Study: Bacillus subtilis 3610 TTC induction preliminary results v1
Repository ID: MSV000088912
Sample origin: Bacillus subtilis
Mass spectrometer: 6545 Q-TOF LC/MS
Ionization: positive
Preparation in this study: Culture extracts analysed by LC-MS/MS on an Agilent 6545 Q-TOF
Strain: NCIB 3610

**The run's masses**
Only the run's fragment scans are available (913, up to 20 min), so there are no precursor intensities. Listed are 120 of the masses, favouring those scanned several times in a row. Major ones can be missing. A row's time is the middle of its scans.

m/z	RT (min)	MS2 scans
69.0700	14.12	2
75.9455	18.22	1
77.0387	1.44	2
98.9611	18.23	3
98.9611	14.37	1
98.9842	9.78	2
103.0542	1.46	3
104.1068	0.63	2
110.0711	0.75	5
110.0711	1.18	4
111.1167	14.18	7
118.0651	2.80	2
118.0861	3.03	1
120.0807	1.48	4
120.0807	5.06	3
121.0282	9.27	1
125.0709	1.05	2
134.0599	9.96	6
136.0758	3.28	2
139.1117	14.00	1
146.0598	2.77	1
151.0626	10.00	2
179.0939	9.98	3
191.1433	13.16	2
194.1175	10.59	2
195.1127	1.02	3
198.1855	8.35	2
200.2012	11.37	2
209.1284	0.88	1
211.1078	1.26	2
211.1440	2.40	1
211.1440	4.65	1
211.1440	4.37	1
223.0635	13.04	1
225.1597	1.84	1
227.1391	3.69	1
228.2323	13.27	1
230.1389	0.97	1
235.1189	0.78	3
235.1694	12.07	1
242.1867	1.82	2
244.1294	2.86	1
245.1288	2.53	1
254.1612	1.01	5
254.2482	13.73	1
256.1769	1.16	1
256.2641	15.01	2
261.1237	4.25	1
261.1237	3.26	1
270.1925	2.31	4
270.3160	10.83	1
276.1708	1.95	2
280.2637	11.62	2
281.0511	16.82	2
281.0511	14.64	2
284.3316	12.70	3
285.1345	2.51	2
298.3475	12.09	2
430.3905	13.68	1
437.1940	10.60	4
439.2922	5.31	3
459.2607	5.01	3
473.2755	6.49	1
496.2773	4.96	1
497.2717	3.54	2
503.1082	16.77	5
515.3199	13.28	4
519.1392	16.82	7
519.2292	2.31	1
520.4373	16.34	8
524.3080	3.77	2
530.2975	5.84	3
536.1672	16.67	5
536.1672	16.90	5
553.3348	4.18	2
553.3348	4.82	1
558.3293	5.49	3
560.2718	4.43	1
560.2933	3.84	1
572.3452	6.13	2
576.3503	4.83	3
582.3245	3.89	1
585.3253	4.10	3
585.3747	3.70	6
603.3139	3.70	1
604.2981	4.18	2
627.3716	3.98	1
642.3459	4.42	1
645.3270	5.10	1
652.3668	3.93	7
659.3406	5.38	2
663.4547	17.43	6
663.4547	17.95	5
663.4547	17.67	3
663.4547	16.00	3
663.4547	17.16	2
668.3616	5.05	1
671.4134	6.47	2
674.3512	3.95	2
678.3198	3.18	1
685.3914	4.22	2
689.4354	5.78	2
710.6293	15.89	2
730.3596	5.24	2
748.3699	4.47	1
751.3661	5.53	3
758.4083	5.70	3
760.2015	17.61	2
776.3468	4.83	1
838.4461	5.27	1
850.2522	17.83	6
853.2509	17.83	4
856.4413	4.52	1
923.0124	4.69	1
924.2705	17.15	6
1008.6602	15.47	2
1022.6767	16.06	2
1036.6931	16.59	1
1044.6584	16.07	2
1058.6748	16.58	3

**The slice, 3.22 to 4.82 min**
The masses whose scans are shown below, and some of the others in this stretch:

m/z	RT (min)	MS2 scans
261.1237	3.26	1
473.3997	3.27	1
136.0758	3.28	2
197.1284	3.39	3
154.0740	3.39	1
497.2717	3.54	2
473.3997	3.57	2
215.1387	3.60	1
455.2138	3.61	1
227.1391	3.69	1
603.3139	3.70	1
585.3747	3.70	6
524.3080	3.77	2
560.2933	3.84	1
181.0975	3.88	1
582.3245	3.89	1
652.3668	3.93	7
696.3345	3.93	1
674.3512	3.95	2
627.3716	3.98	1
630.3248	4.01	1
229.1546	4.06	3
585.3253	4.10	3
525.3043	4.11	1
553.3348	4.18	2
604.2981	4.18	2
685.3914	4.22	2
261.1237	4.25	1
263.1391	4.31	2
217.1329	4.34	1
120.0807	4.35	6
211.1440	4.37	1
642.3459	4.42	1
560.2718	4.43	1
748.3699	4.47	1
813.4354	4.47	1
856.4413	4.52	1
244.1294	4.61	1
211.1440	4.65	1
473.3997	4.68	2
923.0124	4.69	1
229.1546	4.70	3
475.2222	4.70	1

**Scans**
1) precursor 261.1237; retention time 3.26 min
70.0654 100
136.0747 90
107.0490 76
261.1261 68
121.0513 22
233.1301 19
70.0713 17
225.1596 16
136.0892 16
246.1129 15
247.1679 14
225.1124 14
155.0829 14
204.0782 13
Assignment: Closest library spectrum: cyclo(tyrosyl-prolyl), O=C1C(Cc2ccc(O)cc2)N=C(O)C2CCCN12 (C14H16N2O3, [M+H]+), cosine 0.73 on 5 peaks; too weak to name it. Tentative formulas, best first: C14H17N2O3+ 0.85. The first would be C14H16N2O3 as [M+H]+. Under C14H17N2O3+: assigned product ions: 136.0747 C8H10NO+, 107.0490 C7H7O+, 70.0654 C4H8N+.

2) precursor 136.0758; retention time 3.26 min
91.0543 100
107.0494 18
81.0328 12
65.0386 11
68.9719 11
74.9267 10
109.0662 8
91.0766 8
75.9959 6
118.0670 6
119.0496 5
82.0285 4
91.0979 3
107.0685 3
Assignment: The ion is C8H10NO+. A better scan would help confirm this. Estimated probability 0.98.
Peak formulas, by exact mass: 119.0496 C8H7O+ | 107.0494 C7H7O+ | 91.0543 C7H7+ | 82.0285 C4H4NO+ | 81.0328 C5H5O+ | 65.0386 C5H5+

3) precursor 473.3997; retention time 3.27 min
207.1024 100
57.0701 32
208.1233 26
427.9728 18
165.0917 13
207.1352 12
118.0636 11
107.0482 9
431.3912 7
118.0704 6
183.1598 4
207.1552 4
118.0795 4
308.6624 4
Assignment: [M+H]+ of C31H52O3; a weak lead is alpha-TOCHOPHERYL ACETATE, CC(=O)Oc1c(C)c(C)c2c(c1C)CCC(C)(CCCC(C)CCCC(C)CCCC(C)C)O2 or something close to it. Estimated probability 0.62.
Peak formulas, by exact mass: 208.1233 C16H16+• | 207.1024 C12H15O3+ | 165.0917 C10H13O2+ | 107.0482 C7H7O+ | 57.0701 C4H9+

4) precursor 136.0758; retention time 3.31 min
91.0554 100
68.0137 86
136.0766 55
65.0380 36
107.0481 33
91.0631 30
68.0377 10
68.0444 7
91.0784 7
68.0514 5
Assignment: The ion is C8H10NO+. Possibly formed in the source. Estimated probability 1.00.
Peak formulas, by exact mass: 136.0766 C8H10NO+ (precursor) | 107.0481 C7H7O+ | 68.0137 C3H2NO+ | 65.0380 C5H5+

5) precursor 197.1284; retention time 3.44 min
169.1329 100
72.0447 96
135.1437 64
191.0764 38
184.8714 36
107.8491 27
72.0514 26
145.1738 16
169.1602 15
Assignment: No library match. No confident formula. Mass differences fit CO to 169.1329.

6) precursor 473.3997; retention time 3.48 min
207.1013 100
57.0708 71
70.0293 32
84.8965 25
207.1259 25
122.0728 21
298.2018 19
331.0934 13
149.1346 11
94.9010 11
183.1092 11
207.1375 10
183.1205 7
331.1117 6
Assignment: [M+H]+ of C31H52O3: alpha-TOCHOPHERYL ACETATE, CC(=O)Oc1c(C)c(C)c2c(c1C)CCC(C)(CCCC(C)CCCC(C)CCCC(C)C)O2, or an isomer much like it. Estimated probability 0.95.
Ranked candidates for C31H52O3 [M+H]+: alpha-TOCHOPHERYL ACETATE, CC(=O)Oc1c(C)c(C)c2c(c1C)CCC(C)(CCCC(C)CCCC(C)CCCC(C)C)O2: 0.44 | other: 0.56
Peak formulas, by exact mass: 207.1375 C13H19O2+ | 207.1013 C12H15O3+ | 122.0728 C8H10O+• | 57.0708 C4H9+

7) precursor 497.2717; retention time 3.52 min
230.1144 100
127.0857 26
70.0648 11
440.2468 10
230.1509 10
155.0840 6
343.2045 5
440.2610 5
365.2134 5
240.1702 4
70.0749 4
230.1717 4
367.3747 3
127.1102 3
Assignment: [M+H]+ of C22H36N6O7; a weak lead is CCC(C)C(NC(=O)C1CCCN1C(=O)CN)C(=O)N1CCCC1C(=O)NC(CC(N)=O)C(=O)O or something close to it. Estimated probability 0.52.
Peak formulas, by exact mass: 365.2134 C13H29N6O6+ | 240.1702 C12H22N3O2+ | 127.0857 C6H11N2O+ | 70.0648 C4H8N+

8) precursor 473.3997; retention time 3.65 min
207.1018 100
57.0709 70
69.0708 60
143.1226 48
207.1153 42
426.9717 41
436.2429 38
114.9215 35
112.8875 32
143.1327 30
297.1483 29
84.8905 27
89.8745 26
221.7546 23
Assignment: [M+H]+ of C31H52O3; a weak lead is alpha-TOCHOPHERYL ACETATE, CC(=O)Oc1c(C)c(C)c2c(c1C)CCC(C)(CCCC(C)CCCC(C)CCCC(C)C)O2 or something close to it. Much of the strong signal is not assigned to this ion.

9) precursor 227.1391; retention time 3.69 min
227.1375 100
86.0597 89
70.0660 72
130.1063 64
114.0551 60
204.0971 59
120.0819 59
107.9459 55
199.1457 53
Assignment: C11H19N2O3+; most likely C11H18N2O3 as [M+H]+. No structure assigned.

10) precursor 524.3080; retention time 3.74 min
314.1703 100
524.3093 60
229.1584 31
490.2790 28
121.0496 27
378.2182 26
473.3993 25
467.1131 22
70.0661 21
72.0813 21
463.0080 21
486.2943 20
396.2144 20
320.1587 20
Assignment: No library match. No confident formula.

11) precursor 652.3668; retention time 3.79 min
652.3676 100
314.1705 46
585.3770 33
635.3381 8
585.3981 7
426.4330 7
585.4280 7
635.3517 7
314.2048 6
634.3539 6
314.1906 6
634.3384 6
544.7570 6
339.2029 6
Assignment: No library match. No confident formula. Mass differences fit NH3 to 635.3381, H2O to 634.3539.

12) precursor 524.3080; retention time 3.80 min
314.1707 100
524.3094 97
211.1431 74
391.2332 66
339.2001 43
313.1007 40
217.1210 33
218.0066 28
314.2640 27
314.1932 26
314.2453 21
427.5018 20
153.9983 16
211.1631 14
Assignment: Best ion formula, uncertain: C25H42N5O7+. The call may need more than this one scan. Estimated probability 0.59.
Peak formulas, by exact mass: 524.3094 C25H42N5O7+ (precursor) | 391.2332 C20H31N4O4+ | 314.1932 C11H28N3O7+ | 314.1707 C14H24N3O5+ | 211.1431 C11H19N2O2+ | 153.9983 C2H4NO7+

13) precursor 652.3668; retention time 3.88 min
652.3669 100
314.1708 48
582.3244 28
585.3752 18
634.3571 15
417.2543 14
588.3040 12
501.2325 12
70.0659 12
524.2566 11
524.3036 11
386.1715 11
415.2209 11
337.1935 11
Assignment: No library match. No confident formula. Mass differences fit H2O to 634.3571.

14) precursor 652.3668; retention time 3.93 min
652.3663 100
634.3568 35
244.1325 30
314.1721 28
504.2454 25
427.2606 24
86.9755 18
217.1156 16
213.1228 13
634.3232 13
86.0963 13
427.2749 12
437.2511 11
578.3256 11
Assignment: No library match. No confident formula. Mass differences fit H2O to 634.3568.

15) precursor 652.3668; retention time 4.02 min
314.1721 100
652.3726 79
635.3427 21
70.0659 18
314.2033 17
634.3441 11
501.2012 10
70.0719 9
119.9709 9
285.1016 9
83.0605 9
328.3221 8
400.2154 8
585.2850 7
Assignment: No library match. No confident formula. Mass differences fit NH3 to 635.3427.

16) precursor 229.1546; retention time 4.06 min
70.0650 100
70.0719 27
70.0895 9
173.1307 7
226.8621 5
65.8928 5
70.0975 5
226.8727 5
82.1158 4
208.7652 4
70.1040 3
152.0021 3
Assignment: Best ion formula, uncertain: C11H21N2O3+. Estimated probability 0.70.
Peak formulas, by exact mass: 70.0650 C4H8N+

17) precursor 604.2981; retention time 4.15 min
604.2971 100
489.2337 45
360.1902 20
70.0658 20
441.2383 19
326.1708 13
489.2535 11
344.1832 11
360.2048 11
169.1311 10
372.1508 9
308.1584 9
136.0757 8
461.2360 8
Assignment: Best ion formula, uncertain: C29H42N5O9+. Estimated probability 0.68.
Ranked candidates for C29H41N5O9 [M+H]+: beta-casochemotide-1, CC(C)C(NC(=O)C1CCCN1C(=O)C(N)Cc1ccc(O)cc1)C(=O)NC(CCC(=O)O)C(=O)N1CCCC1C(=O)O: 0.17 | CC(C)C(NC(=O)C(CCC(=O)O)NC(=O)C1CCCN1C(=O)C(Cc1ccc(O)cc1)NC(=O)C1CCCN1)C(=O)O (in silico): 0.04 | CC(C)CC(NC(=O)C1CCCN1C(=O)C(CC(=O)O)NC(=O)C(N)Cc1ccc(O)cc1)C(=O)N1CCCC1C(=O)O: 0.04 | other: 0.75
Peak formulas, by exact mass: 604.2971 C29H42N5O9+ (precursor) | 489.2535 C21H37N4O9+ | 489.2337 C24H33N4O7+ | 461.2360 C20H35N3O9+• | 441.2383 C25H33N2O5+ | 372.1508 C14H22N5O7+ | 360.1902 C19H26N3O4+ | 326.1708 C15H24N3O5+ | 136.0757 C8H10NO+ | 70.0658 C4H8N+

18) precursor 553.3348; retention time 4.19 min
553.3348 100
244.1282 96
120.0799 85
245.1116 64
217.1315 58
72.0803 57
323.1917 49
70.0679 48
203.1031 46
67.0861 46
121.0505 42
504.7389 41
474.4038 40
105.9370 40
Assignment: Best ion formula, uncertain: C26H45N6O7+. A better scan would help confirm this. Estimated probability 0.72.
Ranked candidates for C26H44N6O7 [M+H]+: CC(C)CC(N)C(=O)N1CCCC1C(=O)NC(C(=O)N1CCCC1C(=O)NC(CCC(N)=O)C(=O)O)C(C)C: 0.24 | other: 0.76
Peak formulas, by exact mass: 553.3348 C26H45N6O7+ (precursor) | 323.1917 C12H27N4O6+ | 244.1282 C10H18N3O4+ | 121.0505 C5H5N4+ | 120.0799 C8H10N+ | 72.0803 C4H10N+

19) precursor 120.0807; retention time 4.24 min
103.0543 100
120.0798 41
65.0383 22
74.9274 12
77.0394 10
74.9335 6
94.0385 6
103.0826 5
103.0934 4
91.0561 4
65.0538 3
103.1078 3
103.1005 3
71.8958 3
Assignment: The ion is C8H10N+. Estimated probability 0.99.
Peak formulas, by exact mass: 120.0798 C8H10N+ (precursor) | 103.0543 C8H7+ | 77.0394 C6H5+ | 65.0383 C5H5+

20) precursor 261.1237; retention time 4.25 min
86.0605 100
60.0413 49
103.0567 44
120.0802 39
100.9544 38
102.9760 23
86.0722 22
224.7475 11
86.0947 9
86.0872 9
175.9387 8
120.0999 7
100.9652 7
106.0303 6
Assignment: C14H17N2O3+; most likely C14H16N2O3 as [M+H]+. No structure assigned. Much of the strong signal is not assigned to this ion.

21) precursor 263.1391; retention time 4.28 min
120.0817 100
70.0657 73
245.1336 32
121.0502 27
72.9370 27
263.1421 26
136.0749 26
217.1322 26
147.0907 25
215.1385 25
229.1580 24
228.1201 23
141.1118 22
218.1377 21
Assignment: C14H19N2O3+; most likely C14H18N2O3 as [M+H]+. No structure assigned.

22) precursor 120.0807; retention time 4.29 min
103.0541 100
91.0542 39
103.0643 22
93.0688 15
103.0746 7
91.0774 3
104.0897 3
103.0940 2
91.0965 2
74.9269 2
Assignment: The ion is C8H10N+. A better scan would help confirm this. Estimated probability 0.97.
Peak formulas, by exact mass: 103.0541 C8H7+ | 93.0688 C7H9+ | 91.0542 C7H7+

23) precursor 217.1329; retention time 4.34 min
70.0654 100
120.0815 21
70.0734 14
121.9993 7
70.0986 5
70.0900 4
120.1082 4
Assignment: C13H17N2O+; most likely C13H16N2O as [M+H]+. No structure assigned. Estimated probability 0.86.
Peak formulas, by exact mass: 120.0815 C8H10N+ | 70.0654 C4H8N+

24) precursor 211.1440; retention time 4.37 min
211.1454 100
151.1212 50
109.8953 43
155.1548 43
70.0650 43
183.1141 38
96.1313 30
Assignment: The ion is C11H19N2O2+. A better scan would help confirm this.

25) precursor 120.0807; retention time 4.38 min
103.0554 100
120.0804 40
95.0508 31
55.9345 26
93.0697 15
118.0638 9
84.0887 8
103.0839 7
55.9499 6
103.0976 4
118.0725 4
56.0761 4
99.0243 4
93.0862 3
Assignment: The ion is C8H10N+.

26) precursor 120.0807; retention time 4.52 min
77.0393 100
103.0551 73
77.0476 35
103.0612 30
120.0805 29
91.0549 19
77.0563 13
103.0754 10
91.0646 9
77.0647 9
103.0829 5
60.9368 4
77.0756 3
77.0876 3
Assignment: The ion is C8H10N+. A better scan would help confirm this. Estimated probability 0.98.
Peak formulas, by exact mass: 120.0805 C8H10N+ (precursor) | 103.0551 C8H7+ | 91.0549 C7H7+ | 77.0393 C6H5+

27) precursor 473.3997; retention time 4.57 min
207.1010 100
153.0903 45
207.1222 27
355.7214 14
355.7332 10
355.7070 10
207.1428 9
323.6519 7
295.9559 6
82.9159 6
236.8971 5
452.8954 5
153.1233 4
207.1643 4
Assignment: [M+H]+ of C31H52O3; a weak lead is alpha-TOCHOPHERYL ACETATE, CC(=O)Oc1c(C)c(C)c2c(c1C)CCC(C)(CCCC(C)CCCC(C)CCCC(C)C)O2 or something close to it. Estimated probability 0.62. Class: Prenol lipids.
Peak formulas, by exact mass: 207.1010 C12H15O3+ | 153.0903 C9H13O2+

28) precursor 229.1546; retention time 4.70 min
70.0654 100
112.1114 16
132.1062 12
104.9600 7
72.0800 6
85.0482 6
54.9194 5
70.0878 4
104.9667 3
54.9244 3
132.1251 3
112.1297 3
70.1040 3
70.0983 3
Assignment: C11H21N2O3+; most likely C11H20N2O3 as [M+H]+. No structure assigned. Estimated probability 0.91.
Ranked candidates for C11H20N2O3 [M+H]+: Pro-ile, CCC(C)C(NC(=O)C1CCCN1)C(=O)O: 0.14 | other: 0.86
Peak formulas, by exact mass: 112.1114 C7H14N+ | 72.0800 C4H10N+ | 70.0654 C4H8N+

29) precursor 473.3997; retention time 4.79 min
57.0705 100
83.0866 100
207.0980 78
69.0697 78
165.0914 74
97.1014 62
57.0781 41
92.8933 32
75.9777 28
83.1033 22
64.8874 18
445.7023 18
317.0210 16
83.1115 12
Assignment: [M+H]+ of C31H52O3: alpha-TOCHOPHERYL ACETATE, CC(=O)Oc1c(C)c(C)c2c(c1C)CCC(C)(CCCC(C)CCCC(C)CCCC(C)C)O2, or an isomer much like it.

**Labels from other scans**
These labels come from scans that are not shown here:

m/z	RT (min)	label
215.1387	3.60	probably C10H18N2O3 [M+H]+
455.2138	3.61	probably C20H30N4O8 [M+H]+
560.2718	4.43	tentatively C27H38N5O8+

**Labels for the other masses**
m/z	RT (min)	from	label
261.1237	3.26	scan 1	unassigned
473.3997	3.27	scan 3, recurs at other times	tentatively alpha-TOCHOPHERYL ACETATE or an isomer, C31H52O3 [M+H]+ (perhaps background, or a peak's tail)
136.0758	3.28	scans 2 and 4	probably C8H10NO+
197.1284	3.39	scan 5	unassigned
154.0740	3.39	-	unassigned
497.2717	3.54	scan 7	tentatively CCC(C)C(NC(=O)C1CCCN1C(=O)CN)C(=O)N1CCCC1C(=O)NC(CC(N)=O)C(=O)O or an isomer, C22H36N6O7 [M+H]+
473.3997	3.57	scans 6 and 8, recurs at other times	alpha-TOCHOPHERYL ACETATE or an isomer, C31H52O3 [M+H]+ (perhaps background, or a peak's tail)
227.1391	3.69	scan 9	probably C11H18N2O3 [M+H]+
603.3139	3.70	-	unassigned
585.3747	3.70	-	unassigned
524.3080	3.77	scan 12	tentatively C25H42N5O7+
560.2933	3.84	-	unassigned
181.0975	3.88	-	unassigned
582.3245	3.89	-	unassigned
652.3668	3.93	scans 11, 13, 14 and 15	unassigned
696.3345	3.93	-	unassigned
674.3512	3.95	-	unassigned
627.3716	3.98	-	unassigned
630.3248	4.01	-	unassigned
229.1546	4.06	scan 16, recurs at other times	tentatively C11H21N2O3+ (perhaps background, or a peak's tail)
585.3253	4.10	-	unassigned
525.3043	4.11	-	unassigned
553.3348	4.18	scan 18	tentatively C26H45N6O7+
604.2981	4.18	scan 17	tentatively C29H42N5O9+
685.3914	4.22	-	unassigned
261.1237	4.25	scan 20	probably C14H16N2O3 [M+H]+ (the spectrum may be mixed)
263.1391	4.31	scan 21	probably C14H18N2O3 [M+H]+
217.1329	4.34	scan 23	probably C13H16N2O [M+H]+
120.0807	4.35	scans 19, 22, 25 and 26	C8H10N+
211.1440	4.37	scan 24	probably C11H19N2O2+
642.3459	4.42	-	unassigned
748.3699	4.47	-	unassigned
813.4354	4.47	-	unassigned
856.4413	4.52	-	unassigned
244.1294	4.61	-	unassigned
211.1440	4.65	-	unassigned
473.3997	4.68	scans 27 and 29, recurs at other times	likely alpha-TOCHOPHERYL ACETATE or an isomer, C31H52O3 [M+H]+ (perhaps background, or a peak's tail)
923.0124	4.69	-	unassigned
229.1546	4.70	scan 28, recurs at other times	probably C11H20N2O3 [M+H]+ (perhaps background, or a peak's tail)
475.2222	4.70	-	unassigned